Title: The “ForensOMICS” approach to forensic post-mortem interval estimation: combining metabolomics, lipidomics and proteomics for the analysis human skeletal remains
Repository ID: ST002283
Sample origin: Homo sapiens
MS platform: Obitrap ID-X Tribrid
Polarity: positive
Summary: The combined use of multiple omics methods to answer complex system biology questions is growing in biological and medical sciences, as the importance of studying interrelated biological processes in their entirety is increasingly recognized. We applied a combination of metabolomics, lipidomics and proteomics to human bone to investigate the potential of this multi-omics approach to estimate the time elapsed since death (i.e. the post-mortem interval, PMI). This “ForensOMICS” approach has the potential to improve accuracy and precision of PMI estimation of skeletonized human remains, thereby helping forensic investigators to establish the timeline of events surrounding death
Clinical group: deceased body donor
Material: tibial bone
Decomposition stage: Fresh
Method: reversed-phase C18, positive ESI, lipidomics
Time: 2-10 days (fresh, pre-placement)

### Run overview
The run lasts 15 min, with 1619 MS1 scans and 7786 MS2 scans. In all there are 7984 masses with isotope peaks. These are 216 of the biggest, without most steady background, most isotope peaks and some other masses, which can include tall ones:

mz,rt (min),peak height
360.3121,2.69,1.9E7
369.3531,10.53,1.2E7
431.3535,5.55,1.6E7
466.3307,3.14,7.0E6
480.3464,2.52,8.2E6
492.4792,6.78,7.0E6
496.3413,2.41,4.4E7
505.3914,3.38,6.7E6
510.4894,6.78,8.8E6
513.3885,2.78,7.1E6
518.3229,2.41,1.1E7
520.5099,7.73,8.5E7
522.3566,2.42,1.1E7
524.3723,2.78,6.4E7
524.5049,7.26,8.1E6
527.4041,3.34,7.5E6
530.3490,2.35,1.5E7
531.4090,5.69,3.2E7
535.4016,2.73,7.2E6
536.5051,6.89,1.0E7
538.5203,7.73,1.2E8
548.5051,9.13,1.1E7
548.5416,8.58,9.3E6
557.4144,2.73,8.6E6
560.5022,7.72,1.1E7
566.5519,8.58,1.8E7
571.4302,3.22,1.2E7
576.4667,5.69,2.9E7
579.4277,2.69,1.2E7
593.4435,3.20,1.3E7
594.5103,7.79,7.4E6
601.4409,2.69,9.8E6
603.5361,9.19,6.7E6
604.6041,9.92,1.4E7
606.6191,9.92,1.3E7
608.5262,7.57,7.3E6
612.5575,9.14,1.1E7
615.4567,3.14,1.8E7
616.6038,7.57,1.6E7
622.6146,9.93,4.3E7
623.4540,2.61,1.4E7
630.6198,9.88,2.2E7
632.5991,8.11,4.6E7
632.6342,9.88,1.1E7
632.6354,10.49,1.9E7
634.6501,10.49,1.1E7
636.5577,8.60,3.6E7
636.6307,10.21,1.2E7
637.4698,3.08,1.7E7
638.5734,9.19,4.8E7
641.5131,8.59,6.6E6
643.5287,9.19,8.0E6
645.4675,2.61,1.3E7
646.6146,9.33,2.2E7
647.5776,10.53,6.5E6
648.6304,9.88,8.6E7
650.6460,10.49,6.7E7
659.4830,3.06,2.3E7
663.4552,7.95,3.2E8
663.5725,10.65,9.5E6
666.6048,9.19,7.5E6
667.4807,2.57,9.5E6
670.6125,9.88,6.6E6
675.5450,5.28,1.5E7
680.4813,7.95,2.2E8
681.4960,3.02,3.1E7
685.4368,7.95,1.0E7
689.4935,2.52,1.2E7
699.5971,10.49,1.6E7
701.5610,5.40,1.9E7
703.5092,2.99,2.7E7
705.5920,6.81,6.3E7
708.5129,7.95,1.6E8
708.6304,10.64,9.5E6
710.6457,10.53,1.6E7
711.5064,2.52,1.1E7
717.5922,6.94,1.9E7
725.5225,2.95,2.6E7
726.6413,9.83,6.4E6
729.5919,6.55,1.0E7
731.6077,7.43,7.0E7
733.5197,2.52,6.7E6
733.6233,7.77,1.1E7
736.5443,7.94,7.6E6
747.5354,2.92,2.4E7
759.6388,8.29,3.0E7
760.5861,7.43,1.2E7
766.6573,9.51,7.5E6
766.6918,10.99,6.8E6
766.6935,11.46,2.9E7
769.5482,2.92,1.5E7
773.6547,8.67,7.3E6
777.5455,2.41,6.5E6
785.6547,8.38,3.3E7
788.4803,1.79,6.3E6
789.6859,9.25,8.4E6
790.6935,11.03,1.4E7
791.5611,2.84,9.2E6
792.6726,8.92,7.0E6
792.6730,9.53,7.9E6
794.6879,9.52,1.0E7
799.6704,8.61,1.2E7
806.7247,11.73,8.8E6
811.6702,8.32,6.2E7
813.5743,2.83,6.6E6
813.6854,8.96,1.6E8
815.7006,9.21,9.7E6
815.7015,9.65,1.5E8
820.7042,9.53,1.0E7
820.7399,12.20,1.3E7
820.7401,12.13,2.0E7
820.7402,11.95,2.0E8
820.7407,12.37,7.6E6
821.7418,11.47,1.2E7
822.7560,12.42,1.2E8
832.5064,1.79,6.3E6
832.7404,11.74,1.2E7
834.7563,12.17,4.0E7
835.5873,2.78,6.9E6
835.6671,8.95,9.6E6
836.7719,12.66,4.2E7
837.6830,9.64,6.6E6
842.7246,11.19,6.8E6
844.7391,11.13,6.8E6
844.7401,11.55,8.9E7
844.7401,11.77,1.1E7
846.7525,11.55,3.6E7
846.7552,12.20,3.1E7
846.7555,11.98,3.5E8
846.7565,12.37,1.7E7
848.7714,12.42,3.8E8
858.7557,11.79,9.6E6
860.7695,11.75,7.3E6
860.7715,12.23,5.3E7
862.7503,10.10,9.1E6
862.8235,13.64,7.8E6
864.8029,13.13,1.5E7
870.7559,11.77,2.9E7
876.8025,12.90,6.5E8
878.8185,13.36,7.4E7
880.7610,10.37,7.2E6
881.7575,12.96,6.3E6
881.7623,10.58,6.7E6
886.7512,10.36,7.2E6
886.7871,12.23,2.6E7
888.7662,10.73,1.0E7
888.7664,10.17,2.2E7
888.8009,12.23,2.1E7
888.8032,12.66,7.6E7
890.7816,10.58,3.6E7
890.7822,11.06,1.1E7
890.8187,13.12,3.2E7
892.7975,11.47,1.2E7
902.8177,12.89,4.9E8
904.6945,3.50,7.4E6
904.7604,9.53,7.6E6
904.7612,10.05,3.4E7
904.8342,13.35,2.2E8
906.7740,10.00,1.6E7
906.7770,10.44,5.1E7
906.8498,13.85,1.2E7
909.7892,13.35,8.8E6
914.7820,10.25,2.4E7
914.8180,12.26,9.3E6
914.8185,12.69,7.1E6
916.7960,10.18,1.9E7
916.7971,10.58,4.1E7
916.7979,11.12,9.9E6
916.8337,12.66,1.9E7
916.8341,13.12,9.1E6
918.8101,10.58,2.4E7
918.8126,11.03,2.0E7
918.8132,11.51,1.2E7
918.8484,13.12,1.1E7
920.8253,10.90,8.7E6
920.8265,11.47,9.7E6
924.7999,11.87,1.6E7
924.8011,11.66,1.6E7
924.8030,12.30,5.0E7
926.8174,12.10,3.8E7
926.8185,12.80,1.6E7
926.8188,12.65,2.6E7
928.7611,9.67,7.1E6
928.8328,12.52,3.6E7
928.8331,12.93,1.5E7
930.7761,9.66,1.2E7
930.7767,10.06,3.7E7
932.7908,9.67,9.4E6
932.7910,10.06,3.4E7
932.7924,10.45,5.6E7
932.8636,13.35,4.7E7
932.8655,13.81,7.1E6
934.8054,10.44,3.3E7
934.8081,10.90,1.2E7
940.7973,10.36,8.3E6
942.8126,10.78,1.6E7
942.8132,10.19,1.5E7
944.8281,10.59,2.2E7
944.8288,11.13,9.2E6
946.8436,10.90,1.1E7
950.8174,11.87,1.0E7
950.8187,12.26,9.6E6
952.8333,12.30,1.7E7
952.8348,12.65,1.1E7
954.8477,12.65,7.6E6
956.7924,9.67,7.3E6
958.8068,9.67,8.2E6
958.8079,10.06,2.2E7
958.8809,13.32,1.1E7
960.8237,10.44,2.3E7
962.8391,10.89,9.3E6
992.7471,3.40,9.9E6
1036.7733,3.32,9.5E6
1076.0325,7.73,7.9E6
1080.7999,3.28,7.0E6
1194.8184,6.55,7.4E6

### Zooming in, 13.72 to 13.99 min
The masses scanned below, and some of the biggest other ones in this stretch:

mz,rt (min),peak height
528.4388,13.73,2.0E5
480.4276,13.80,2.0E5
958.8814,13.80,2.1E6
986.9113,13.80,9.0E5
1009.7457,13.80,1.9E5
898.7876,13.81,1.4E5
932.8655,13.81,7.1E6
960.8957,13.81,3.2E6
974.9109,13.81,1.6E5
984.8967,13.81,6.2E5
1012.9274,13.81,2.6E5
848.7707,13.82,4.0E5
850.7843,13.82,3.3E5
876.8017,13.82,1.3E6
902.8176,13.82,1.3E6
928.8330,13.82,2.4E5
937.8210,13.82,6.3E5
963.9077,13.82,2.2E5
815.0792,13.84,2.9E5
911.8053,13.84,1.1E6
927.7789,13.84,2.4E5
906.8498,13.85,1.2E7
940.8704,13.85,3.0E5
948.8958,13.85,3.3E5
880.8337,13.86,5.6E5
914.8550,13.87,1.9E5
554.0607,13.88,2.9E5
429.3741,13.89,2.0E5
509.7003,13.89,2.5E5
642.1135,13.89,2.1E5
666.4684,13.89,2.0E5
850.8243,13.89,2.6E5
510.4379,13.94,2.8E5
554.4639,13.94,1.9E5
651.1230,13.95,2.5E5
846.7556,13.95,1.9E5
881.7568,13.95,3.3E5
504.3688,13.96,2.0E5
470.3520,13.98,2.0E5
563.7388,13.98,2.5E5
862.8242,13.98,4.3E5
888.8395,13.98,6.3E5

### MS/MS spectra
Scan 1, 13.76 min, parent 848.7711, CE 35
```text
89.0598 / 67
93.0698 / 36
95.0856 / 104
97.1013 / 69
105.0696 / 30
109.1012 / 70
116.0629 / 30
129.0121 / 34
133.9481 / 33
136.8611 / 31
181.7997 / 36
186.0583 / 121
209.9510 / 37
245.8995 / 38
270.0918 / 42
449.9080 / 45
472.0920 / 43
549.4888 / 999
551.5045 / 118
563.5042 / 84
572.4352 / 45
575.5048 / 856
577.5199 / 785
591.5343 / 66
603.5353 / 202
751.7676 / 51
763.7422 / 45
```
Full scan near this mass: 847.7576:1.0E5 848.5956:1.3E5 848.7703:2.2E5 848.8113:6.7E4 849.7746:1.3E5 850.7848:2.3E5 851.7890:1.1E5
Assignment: Level 3: TG 50:2 | C53H98O6 | [M+NH4]+. Sum composition; the individual chains are not resolved.
Annotated peaks: 95.0856 C7H11+ | 97.1013 C7H13+ | 109.1012 C8H13+ | 549.4888 C35H65O4+ | 551.5045 C35H67O4+ | 563.5042 C36H67O4+ | 575.5048 C37H67O4+ | 577.5199 C37H69O4+ | 591.5343 C38H71O4+ | 603.5353 C39H71O4+

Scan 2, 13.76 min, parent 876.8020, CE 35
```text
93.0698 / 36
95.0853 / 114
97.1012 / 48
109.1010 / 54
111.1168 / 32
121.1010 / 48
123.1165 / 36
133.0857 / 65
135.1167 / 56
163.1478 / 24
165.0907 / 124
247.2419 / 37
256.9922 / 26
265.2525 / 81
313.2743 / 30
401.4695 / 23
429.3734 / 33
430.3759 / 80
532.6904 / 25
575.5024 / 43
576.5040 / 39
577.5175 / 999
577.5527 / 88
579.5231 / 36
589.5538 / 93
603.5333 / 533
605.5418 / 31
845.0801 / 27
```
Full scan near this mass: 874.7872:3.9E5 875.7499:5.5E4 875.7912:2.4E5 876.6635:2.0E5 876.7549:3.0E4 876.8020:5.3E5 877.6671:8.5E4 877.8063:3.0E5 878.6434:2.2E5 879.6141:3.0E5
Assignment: Level 3: TG 52:2 | C55H102O6 | [M+NH4]+.
Annotated peaks: 95.0853 C7H11+ | 97.1012 C7H13+ | 109.1010 C8H13+ | 121.1010 C9H13+ | 135.1167 C10H15+ | 165.0907 C10H13O2+ | 265.2525 C18H33O+ | 575.5024 C37H67O4+ | 577.5175 C37H69O4+ | 589.5538 C39H73O3+ | 603.5333 C39H71O4+

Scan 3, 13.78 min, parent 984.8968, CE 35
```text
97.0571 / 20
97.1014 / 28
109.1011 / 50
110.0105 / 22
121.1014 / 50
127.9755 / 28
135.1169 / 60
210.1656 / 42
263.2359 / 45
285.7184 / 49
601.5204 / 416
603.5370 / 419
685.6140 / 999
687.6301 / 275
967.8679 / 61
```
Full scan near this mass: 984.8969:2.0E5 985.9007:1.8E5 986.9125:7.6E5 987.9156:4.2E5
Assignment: Lipid: TG 60:4 (C63H114O6, [M+NH4]+). Sum composition; the individual chains are not resolved.
Annotated peaks: 109.1011 C8H13+ | 121.1014 C9H13+ | 135.1169 C10H15+ | 601.5204 C39H69O4+ | 603.5370 C39H71O4+ | 685.6140 C45H81O4+ | 687.6301 C45H83O4+ | 967.8679 C63H115O6+ (NH3 lost)

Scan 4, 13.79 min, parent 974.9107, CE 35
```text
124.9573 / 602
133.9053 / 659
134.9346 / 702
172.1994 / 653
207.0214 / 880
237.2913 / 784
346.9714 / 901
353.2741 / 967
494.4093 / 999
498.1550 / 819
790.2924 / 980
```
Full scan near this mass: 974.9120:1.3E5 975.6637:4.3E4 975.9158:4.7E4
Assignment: Tentative composition C62H120NO6+. A better scan would help confirm this. Much of the strong signal is not assigned to this ion.

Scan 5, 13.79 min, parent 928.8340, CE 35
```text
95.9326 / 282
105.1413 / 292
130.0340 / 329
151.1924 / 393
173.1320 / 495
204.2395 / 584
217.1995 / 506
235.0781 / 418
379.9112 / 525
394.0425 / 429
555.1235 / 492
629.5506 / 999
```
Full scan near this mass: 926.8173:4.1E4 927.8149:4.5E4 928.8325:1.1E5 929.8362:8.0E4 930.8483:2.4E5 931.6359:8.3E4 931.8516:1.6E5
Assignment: Composition C57H111NNaO6+; not identified further. Another ion of the same compound would help confirm this.

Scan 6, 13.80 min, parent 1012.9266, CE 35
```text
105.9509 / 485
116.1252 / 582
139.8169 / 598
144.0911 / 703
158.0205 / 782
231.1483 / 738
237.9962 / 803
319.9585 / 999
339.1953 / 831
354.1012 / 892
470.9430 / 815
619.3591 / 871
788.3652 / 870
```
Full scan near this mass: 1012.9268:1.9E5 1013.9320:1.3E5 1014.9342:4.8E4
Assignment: Tentative composition C65H122NO6+. A better scan would help confirm this. Much of the strong signal is not assigned to this ion.

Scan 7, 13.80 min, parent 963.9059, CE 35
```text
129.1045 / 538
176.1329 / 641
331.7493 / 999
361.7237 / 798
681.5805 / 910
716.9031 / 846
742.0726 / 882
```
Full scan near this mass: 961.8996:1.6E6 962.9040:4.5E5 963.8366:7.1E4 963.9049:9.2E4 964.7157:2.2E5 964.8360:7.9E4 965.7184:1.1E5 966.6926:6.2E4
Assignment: Tentative composition C60H119N2O6+. Another ion of the same compound would help confirm this.

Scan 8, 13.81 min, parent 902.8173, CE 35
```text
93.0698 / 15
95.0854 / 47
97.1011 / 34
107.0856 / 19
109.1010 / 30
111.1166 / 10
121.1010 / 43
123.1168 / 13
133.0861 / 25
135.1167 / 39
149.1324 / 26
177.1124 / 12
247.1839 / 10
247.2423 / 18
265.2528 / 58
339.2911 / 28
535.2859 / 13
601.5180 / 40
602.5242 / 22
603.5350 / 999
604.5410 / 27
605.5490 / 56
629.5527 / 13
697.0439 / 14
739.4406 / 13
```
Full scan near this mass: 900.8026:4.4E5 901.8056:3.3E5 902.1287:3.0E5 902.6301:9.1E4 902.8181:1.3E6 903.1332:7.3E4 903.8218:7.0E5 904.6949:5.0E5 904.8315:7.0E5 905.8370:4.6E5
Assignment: triacylglycerol; TG 54:3; C57H104O6; [M+NH4]+.
Annotated peaks: 95.0854 C7H11+ | 121.1010 C9H13+ | 265.2528 C18H33O+ | 601.5180 C39H69O4+ | 603.5350 C39H71O4+ | 605.5490 C39H73O4+

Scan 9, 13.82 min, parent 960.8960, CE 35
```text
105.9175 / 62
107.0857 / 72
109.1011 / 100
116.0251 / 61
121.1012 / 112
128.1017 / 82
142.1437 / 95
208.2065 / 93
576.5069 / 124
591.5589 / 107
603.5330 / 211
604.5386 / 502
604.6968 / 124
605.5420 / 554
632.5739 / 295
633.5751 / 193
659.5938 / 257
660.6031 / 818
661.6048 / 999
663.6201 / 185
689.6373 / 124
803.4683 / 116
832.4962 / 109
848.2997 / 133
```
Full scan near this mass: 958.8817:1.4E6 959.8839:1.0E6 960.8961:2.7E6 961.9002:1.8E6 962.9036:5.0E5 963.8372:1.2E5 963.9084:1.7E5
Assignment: Composition C61H118NO6+; not identified further.

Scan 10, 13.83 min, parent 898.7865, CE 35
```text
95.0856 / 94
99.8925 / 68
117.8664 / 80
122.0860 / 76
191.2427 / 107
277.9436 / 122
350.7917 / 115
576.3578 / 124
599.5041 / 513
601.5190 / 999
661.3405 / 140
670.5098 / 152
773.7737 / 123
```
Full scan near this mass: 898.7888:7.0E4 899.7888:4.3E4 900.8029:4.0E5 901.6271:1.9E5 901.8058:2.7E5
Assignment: Tentative composition C57H104NO6+.
Annotated peaks: 95.0856 C7H11+ | 599.5041 C39H67O4+ | 601.5190 C39H69O4+ | 773.7737 C52H101O3+

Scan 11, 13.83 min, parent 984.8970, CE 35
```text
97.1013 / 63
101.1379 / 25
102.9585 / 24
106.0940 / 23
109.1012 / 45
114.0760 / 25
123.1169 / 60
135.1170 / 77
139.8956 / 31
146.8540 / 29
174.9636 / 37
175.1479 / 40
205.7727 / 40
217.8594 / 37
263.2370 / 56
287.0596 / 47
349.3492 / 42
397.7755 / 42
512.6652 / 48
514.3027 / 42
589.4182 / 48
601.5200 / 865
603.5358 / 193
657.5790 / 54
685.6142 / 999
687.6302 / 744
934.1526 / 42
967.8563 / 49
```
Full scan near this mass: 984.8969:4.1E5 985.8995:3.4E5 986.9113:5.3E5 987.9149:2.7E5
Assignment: Lipid: TG 60:4 (C63H114O6, [M+NH4]+).
Annotated peaks: 97.1013 C7H13+ | 109.1012 C8H13+ | 123.1169 C9H15+ | 135.1170 C10H15+ | 175.1479 C13H19+ | 263.2370 C18H31O+ | 601.5200 C39H69O4+ | 603.5358 C39H71O4+ | 685.6142 C45H81O4+ | 687.6302 C45H83O4+

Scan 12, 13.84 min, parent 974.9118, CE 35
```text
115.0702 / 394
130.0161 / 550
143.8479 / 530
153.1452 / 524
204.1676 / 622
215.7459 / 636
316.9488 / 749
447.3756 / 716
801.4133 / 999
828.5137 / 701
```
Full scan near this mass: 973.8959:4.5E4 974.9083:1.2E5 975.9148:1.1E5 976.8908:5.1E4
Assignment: Tentative composition C62H120NO6+. Much of the strong signal is not assigned to this ion.

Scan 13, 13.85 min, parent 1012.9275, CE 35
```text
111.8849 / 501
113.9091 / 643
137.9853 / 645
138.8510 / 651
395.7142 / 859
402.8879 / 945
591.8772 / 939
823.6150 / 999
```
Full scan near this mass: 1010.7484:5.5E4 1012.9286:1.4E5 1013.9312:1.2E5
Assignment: Tentative composition C65H122NO6+. Much of the strong signal is not assigned to this ion.

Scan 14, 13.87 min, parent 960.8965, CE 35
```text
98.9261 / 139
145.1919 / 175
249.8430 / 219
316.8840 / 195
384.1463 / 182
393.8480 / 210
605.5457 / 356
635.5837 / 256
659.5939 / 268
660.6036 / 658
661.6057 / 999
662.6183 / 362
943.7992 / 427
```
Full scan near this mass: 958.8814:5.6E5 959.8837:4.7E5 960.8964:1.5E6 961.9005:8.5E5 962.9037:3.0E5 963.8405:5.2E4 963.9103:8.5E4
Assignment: Composition C61H118NO6+; not identified further.

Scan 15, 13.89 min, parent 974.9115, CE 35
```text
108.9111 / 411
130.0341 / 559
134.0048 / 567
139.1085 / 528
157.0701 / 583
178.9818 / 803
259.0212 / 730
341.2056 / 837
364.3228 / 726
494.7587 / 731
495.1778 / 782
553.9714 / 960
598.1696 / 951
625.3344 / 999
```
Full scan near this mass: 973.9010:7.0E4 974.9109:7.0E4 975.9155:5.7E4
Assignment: Tentative composition C62H120NO6+. A better scan would help confirm this. Much of the strong signal is not assigned to this ion.

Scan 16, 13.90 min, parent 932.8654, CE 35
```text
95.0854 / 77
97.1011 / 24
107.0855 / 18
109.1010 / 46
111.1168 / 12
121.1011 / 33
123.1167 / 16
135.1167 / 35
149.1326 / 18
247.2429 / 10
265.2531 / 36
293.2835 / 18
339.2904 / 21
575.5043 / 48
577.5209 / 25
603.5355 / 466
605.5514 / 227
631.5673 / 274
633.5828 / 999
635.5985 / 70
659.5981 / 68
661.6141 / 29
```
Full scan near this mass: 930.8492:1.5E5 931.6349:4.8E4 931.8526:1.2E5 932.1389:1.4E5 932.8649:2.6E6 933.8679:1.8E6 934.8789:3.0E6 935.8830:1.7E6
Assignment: Level 3: TG 56:2 | C59H110O6 | [M+NH4]+. Sum composition; the individual chains are not resolved.
Annotated peaks: 95.0854 C7H11+ | 109.1010 C8H13+ | 575.5043 C37H67O4+ | 603.5355 C39H71O4+ | 605.5514 C39H73O4+ | 631.5673 C41H75O4+ | 633.5828 C41H77O4+ | 635.5985 C41H79O4+ | 659.5981 C43H79O4+

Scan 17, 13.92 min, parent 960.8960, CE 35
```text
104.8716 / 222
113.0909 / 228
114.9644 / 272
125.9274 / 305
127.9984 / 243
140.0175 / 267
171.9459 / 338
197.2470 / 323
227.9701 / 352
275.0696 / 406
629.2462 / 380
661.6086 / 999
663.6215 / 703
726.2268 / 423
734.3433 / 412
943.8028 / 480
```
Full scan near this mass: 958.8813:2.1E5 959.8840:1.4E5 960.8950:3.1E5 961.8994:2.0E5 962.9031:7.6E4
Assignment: Tentative composition C61H118NO6+. Much of the strong signal is not assigned to this ion.

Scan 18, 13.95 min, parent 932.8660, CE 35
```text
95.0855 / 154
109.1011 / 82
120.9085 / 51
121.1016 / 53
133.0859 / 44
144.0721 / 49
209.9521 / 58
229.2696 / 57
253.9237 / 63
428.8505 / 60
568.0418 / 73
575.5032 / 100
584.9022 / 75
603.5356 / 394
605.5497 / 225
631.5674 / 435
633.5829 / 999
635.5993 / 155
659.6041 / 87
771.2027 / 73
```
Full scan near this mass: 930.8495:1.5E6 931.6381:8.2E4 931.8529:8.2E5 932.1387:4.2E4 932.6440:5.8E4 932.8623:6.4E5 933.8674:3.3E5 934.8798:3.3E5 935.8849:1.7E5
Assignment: triacylglycerol; TG 56:2; C59H110O6; [M+NH4]+.
Annotated peaks: 95.0855 C7H11+ | 109.1011 C8H13+ | 121.1016 C9H13+ | 575.5032 C37H67O4+ | 603.5356 C39H71O4+ | 605.5497 C39H73O4+ | 631.5674 C41H75O4+ | 633.5829 C41H77O4+ | 635.5993 C41H79O4+

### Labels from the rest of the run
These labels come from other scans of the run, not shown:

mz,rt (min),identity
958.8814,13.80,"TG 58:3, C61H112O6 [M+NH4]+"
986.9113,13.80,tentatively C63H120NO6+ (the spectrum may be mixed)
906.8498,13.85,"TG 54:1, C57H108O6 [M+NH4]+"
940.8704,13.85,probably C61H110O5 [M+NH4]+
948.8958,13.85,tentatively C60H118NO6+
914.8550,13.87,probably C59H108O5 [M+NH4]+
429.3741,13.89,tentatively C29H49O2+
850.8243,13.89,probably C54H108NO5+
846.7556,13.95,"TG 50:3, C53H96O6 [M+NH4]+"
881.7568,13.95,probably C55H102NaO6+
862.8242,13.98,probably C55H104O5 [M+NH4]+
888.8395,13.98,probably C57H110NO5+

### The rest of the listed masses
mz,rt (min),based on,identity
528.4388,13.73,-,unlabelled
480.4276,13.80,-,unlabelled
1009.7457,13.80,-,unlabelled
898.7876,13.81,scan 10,tentatively C57H104NO6+
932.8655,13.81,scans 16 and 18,"TG 56:2, C59H110O6 [M+NH4]+"
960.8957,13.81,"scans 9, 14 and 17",probably C61H118NO6+
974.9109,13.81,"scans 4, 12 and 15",tentatively C62H120NO6+ (the spectrum may be mixed)
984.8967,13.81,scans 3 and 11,"TG 60:4, C63H114O6 [M+NH4]+"
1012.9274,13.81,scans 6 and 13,tentatively C65H122NO6+ (the spectrum may be mixed)
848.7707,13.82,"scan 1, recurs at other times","TG 50:2, C53H98O6 [M+NH4]+ (perhaps background, or a peak's tail)"
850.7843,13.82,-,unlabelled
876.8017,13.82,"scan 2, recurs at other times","TG 52:2, C55H102O6 [M+NH4]+ (perhaps background, or a peak's tail)"
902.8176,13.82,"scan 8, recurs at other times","TG 54:3, C57H104O6 [M+NH4]+ (perhaps background, or a peak's tail)"
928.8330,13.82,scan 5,probably C57H111NNaO6+
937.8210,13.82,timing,probably [M+Na]+ of the molecule that gives 932.8655 (TG 56:2)
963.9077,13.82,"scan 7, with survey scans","probably an isotope peak of 960.8957, and not the ion that its scan alone suggests"
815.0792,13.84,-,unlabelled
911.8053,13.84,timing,probably [M+Na]+ of the molecule that gives 906.8498 (TG 54:1)
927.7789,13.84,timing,probably [M+K]+ of the molecule that gives 906.8498 (TG 54:1)
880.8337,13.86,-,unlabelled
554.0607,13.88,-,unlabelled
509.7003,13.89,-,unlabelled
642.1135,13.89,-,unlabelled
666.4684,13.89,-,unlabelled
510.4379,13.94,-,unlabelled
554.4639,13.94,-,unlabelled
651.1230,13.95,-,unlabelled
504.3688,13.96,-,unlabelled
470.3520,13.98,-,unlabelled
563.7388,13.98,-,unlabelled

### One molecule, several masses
- At 13.81 min, 2 masses probably come from one molecule, TG 56:2 (C59H110O6): 932.8655 [M+NH4]+ and 937.8210 [M+Na]+.
- At 13.85 min, 3 masses probably come from one molecule, TG 54:1 (C57H108O6): 906.8498 [M+NH4]+, 911.8053 [M+Na]+ and 927.7789 [M+K]+.